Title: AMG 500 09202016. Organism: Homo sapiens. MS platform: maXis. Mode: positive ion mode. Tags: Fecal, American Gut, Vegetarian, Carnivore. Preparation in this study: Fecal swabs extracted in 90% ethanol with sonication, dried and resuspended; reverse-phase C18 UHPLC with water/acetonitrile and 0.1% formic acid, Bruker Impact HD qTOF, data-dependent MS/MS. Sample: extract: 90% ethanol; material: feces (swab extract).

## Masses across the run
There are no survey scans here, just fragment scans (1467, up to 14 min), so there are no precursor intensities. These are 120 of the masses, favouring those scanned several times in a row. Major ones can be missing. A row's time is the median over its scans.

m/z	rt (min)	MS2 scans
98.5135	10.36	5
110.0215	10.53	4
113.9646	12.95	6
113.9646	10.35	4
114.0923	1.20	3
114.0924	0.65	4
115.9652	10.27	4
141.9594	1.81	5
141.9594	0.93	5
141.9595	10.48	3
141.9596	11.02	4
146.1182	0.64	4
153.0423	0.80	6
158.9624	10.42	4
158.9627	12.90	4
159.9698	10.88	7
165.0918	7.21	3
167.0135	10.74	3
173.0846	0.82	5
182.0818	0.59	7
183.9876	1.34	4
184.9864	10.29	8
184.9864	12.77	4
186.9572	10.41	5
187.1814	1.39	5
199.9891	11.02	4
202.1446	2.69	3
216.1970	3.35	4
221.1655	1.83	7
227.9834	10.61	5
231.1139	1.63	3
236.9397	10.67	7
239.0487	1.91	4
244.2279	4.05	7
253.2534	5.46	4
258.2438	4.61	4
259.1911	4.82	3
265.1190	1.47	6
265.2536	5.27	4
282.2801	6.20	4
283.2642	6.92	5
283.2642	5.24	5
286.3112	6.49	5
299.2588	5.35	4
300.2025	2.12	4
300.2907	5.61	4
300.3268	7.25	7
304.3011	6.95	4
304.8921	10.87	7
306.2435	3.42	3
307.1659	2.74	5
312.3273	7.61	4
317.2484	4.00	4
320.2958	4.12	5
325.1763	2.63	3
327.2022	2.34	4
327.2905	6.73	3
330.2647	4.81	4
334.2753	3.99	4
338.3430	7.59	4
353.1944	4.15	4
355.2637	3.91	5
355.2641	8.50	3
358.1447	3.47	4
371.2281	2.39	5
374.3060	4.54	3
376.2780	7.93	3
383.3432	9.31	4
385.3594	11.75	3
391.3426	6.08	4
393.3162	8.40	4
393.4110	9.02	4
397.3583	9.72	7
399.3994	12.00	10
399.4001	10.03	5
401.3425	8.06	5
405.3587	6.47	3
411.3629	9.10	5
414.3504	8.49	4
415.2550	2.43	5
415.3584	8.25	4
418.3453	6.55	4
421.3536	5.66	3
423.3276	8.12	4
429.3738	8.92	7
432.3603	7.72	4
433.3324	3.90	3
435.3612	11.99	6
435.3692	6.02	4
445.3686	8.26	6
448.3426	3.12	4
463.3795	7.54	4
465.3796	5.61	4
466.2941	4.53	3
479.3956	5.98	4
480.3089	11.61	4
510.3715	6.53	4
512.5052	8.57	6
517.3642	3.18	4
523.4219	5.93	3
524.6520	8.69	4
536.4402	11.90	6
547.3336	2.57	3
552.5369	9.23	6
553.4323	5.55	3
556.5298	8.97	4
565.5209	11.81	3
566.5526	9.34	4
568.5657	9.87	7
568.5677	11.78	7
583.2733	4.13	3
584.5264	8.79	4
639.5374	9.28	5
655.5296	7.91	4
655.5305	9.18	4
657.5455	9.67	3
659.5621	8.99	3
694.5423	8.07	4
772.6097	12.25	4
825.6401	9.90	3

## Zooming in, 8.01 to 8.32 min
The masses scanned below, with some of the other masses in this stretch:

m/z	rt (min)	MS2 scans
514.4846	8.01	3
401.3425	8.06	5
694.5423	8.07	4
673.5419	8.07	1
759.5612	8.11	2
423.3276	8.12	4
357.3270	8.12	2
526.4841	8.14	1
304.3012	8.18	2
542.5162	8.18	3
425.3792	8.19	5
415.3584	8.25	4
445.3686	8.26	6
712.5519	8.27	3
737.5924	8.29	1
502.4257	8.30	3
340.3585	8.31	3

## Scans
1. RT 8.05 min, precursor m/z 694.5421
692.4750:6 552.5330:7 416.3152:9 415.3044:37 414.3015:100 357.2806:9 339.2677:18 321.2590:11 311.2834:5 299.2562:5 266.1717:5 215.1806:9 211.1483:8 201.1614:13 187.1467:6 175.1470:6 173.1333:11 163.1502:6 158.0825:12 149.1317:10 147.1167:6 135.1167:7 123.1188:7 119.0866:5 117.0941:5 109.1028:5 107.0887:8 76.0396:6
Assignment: Best ion formula, uncertain: C44H72NO5+. A better scan would help confirm this.
Assigned peaks:
  414.3015 C26H40NO3+
  357.2806 C24H37O2+
  321.2590 C24H33+
  215.1806 C16H23+
  211.1483 C16H19+
  173.1333 C13H17+
  158.0825 C7H12NO3+
  147.1167 C11H15+
  135.1167 C10H15+
  119.0866 C9H11+
  109.1028 C8H13+

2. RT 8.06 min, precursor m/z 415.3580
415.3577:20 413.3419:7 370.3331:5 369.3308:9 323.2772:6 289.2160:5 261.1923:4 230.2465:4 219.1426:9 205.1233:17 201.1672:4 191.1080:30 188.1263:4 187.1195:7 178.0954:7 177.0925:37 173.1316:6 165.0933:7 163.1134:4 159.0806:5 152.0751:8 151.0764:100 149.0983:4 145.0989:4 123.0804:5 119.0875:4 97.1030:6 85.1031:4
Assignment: Composition C28H47O2+; not identified further.
Structure candidates for C28H46O2 [M+H]+, most likely first:
  CC(C)=CCCC(C)CCCC(C)CCCC1(C)CCc2cc(O)c(C)c(C)c2O1, p=0.14
  CC(C)=CCCC(C)CCCC(C)CCCC1(C)CCc2c(C)c(O)cc(C)c2O1, p=0.07
  something else, p=0.79
Assigned peaks:
  415.3577 C28H47O2+ (precursor)
  205.1233 C13H17O2+
  191.1080 C12H15O2+
  177.0925 C11H13O2+
  163.1134 C11H15O+
  159.0806 C11H11O+
  151.0764 C9H11O2+
  123.0804 C8H11O+

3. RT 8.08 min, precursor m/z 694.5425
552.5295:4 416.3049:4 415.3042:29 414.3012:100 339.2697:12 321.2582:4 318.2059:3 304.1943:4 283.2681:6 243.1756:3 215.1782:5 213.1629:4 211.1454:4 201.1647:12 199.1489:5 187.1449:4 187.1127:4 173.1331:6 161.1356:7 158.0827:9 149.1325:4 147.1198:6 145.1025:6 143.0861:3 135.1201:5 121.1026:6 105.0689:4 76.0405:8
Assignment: Best ion formula, uncertain: C44H72NO5+. A better scan would help confirm this.
Assigned peaks:
  414.3012 C26H40NO3+
  339.2697 C24H35O+
  201.1647 C15H21+
  199.1489 C15H19+
  187.1127 C13H15O+
  173.1331 C13H17+
  158.0827 C7H12NO3+
  145.1025 C11H13+
  121.1026 C9H13+

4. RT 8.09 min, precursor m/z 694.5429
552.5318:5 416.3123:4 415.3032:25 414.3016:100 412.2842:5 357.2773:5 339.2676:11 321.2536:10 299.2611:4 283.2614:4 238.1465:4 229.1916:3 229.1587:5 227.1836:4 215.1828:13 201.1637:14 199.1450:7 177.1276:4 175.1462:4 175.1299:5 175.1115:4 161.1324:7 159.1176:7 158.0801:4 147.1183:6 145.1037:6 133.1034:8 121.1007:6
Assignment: Best ion formula, uncertain: C44H72NO5+. A better scan would help confirm this.
Assigned peaks:
  414.3016 C26H40NO3+
  299.2611 C18H35O3+
  161.1324 C12H17+
  159.1176 C12H15+
  147.1183 C11H15+

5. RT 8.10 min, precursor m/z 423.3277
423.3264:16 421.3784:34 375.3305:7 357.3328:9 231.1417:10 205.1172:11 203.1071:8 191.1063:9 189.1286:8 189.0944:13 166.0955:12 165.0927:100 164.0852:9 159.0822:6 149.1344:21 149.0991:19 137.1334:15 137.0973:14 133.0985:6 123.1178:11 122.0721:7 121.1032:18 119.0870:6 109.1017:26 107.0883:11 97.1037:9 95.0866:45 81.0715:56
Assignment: Best ion formula, uncertain: C29H43O2+. A better scan would help confirm this.
Assigned peaks:
  423.3264 C29H43O2+ (precursor)
  203.1071 C13H15O2+
  189.1286 C13H17O+
  165.0927 C10H13O2+
  159.0822 C11H11O+
  137.1334 C10H17+
  137.0973 C9H13O+
  123.1178 C9H15+
  119.0870 C9H11+
  109.1017 C8H13+
  95.0866 C7H11+

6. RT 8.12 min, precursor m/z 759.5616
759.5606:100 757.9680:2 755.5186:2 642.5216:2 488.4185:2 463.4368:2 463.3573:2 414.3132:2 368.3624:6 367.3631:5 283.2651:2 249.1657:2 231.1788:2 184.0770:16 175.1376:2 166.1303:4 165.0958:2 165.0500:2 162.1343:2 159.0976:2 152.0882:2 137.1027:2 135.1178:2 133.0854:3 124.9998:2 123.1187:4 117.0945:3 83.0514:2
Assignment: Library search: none. No formula scored well. Low-mass fragments fit 135.1178 C10H15+.

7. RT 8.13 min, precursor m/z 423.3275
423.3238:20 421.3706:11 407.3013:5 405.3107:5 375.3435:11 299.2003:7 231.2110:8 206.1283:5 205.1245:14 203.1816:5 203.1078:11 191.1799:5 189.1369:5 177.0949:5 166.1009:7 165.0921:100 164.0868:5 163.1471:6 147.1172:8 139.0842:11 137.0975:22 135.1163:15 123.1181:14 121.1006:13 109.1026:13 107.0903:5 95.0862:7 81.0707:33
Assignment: Best ion formula, uncertain: C29H43O2+. A better scan would help confirm this.
Assigned peaks:
  423.3238 C29H43O2+ (precursor)
  231.2110 C17H27+ (C12H16O2 lost)
  205.1245 C13H17O2+
  203.1816 C15H23+
  203.1078 C13H15O2+
  191.1799 C14H23+
  165.0921 C10H13O2+
  147.1172 C11H15+
  137.0975 C9H13O+
  123.1181 C9H15+
  109.1026 C8H13+
  95.0862 C7H11+
  81.0707 C6H9+

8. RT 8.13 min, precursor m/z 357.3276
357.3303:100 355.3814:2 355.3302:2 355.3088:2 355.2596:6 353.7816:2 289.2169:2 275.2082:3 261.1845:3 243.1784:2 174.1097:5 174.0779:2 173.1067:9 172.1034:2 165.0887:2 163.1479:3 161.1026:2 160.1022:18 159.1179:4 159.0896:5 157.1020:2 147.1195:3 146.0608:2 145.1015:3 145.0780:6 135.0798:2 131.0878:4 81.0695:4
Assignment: Best ion formula, uncertain: C24H41N2+.

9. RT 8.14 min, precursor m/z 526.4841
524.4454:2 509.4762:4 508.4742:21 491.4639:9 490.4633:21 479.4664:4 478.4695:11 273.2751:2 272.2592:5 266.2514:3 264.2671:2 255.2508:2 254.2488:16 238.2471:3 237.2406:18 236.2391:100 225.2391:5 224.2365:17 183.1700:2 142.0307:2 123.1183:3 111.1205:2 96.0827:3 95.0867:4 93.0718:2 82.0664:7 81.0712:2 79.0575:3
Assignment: Composition C32H64NO4+; not identified further.
Assigned peaks:
  508.4742 C32H62NO3+ (H2O lost)
  490.4633 C32H60NO2+ (2 H2O lost)
  272.2592 C16H34NO2+
  254.2488 C16H32NO+
  236.2391 C16H30N+
  82.0664 C5H8N+

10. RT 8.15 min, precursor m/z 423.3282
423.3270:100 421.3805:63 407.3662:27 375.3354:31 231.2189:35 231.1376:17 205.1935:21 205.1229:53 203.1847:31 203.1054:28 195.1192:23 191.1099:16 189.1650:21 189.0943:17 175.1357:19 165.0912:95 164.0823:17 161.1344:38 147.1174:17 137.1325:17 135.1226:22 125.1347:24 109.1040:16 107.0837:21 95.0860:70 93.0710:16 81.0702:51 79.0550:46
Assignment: Best ion formula, uncertain: C29H43O2+. A better scan would help confirm this.

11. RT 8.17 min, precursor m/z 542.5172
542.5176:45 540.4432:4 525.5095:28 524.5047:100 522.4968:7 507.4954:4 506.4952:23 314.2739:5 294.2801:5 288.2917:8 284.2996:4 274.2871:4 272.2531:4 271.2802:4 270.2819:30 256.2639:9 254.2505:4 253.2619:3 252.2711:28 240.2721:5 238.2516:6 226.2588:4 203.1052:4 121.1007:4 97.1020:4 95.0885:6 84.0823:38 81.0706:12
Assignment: Ion C33H68NO4+, likely [M+H]+ of C33H67NO4; structure open. Likely class: Sphingolipids.
Assigned peaks:
  542.5176 C33H68NO4+ (precursor)
  524.5047 C33H66NO3+ (H2O lost)
  506.4952 C33H64NO2+ (2 H2O lost)
  294.2801 C19H36NO+
  288.2917 C17H38NO2+
  270.2819 C17H36NO+
  256.2639 C16H34NO+
  252.2711 C17H34N+
  81.0706 C6H9+

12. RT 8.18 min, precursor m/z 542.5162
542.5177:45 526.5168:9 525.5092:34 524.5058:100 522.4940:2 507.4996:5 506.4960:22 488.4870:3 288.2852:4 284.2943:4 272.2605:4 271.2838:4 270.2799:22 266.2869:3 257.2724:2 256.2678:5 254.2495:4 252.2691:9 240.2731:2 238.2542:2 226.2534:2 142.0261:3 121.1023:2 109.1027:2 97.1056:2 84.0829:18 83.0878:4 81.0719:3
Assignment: Ion C33H68NO4+, likely [M+H]+ of C33H67NO4; structure open. Likely class: Sphingolipids.
Assigned peaks:
  542.5177 C33H68NO4+ (precursor)
  524.5058 C33H66NO3+ (H2O lost)
  506.4960 C33H64NO2+ (2 H2O lost)
  270.2799 C17H36NO+
  252.2691 C17H34N+

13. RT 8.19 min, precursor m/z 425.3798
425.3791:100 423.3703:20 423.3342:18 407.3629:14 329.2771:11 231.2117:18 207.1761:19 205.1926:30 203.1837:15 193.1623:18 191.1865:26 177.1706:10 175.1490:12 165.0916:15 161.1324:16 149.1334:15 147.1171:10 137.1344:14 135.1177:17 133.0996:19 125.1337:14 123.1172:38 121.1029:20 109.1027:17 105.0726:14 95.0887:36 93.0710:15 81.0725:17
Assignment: Composition C30H49O+; not identified further.

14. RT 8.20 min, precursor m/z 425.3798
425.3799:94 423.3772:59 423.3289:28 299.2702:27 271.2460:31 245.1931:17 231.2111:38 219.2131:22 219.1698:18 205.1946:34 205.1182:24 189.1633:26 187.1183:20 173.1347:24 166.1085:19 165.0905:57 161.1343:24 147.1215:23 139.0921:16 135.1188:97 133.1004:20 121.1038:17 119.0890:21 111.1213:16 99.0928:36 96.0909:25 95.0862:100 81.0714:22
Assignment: Best ion formula, uncertain: C30H49O+. Much of the strong signal is not assigned to this ion.

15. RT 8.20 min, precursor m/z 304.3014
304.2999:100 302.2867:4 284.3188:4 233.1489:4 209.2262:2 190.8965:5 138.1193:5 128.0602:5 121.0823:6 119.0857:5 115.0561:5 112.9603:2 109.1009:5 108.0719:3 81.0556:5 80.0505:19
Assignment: [M]+ of C21H38N; a weak lead is Cetylpyridinium, CCCCCCCCCCCCCCCC[n+]1ccccc1 or something close to it.

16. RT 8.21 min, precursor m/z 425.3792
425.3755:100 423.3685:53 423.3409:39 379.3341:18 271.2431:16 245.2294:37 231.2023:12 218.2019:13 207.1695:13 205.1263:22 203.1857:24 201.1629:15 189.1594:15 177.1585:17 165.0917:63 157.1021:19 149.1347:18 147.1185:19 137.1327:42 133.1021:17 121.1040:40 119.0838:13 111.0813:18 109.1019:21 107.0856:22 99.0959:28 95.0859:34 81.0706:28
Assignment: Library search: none. No formula scored well. Low-mass fragments fit 157.1021 C12H13+, 147.1185 C11H15+, 137.1327 C10H17+, 133.1021 C10H13+, 111.0813 C7H11O+, 109.1019 C8H13+, 107.0856 C8H11+, 95.0859 C7H11+, 81.0706 C6H9+.

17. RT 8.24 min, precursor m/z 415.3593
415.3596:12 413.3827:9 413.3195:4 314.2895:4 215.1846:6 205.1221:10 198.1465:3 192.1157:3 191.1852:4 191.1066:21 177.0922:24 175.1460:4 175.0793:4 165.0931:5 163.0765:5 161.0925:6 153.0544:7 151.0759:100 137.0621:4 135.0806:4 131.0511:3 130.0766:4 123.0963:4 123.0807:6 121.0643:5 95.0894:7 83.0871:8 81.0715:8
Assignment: Best ion formula, uncertain: C28H47O2+.
Structure candidates for C28H46O2 [M+H]+, most likely first:
  CC(=CCCC(C)CCCC1(C)CCc2cc(O)c(C)c(C)c2O1)CCCC(C)C, p=0.10
  CC(=CCCC1(C)CCc2cc(O)c(C)c(C)c2O1)CCCC(C)CCCC(C)C, p=0.09
  CC(C)=CCCC(C)CCCC(C)CCCC1(C)CCc2cc(O)c(C)c(C)c2O1, p=0.07
  CC(=CCCC(C)CCCC1(C)CCc2c(C)c(O)cc(C)c2O1)CCCC(C)C, p=0.06
  CC(=CCCC1(C)CCc2c(C)c(O)cc(C)c2O1)CCCC(C)CCCC(C)C, p=0.06
  something else, p=0.62
Assigned peaks:
  415.3596 C28H47O2+ (precursor)
  177.0922 C11H13O2+
  163.0765 C10H11O2+
  151.0759 C9H11O2+
  135.0806 C9H11O+
  123.0807 C8H11O+

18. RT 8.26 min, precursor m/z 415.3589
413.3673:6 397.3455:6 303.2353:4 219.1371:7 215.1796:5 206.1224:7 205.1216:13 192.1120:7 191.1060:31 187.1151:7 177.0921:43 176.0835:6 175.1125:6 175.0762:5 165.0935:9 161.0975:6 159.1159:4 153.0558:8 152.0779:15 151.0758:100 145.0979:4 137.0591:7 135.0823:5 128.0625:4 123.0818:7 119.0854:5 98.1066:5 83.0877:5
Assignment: Best ion formula, uncertain: C28H47O2+. A better scan would help confirm this.
Structure candidates for C28H46O2 [M+H]+, most likely first:
  CC(=CCCC(C)CCCC1(C)CCc2cc(O)c(C)c(C)c2O1)CCCC(C)C, p=0.10
  CC(C)=CCCC(C)CCCC(C)CCCC1(C)CCc2cc(O)c(C)c(C)c2O1, p=0.09
  CC(=CCCC(C)CCCC1(C)CCc2c(C)c(O)cc(C)c2O1)CCCC(C)C, p=0.07
  CC(C)=CCCC(C)CCCC(C)CCCC1(C)CCc2c(C)c(O)cc(C)c2O1, p=0.06
  CC(=CCCC1(C)CCc2cc(O)c(C)c(C)c2O1)CCCC(C)CCCC(C)C, p=0.06
  something else, p=0.62
Assigned peaks:
  303.2353 C20H31O2+ (C8H16 lost)
  215.1796 C16H23+
  177.0921 C11H13O2+
  175.1125 C12H15O+
  175.0762 C11H11O2+
  161.0975 C11H13O+
  151.0758 C9H11O2+
  123.0818 C8H11O+
  119.0854 C9H11+

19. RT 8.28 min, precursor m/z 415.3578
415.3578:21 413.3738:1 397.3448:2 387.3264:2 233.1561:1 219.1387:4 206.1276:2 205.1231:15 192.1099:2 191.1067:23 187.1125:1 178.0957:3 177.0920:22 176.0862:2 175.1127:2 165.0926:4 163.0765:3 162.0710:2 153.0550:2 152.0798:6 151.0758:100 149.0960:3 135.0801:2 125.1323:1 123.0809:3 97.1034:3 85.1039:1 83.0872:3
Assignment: Best ion formula, uncertain: C28H47O2+.
Assigned peaks:
  415.3578 C28H47O2+ (precursor)
  219.1387 C14H19O2+ (C14H28 lost)
  205.1231 C13H17O2+
  191.1067 C12H15O2+
  177.0920 C11H13O2+
  165.0926 C10H13O2+
  151.0758 C9H11O2+

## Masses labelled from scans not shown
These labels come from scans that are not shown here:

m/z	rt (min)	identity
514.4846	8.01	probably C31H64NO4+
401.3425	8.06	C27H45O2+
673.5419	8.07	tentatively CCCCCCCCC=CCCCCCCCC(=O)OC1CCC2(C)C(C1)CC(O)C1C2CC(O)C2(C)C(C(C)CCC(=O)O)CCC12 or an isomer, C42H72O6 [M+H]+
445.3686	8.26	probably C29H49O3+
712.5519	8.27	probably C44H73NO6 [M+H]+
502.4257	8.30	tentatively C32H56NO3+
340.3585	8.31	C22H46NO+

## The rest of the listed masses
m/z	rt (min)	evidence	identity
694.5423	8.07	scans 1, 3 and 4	tentatively C44H72NO5+
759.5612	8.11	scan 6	unknown
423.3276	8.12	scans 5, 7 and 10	tentatively C29H43O2+
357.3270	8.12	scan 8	tentatively C24H41N2+
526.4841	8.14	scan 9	C32H64NO4+
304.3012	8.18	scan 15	tentatively Cetylpyridinium or an isomer, C21H38N [M]+, usually a lab contaminant
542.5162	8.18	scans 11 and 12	probably C33H67NO4 [M+H]+
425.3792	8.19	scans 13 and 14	probably C30H49O+
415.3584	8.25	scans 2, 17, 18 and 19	C28H47O2+
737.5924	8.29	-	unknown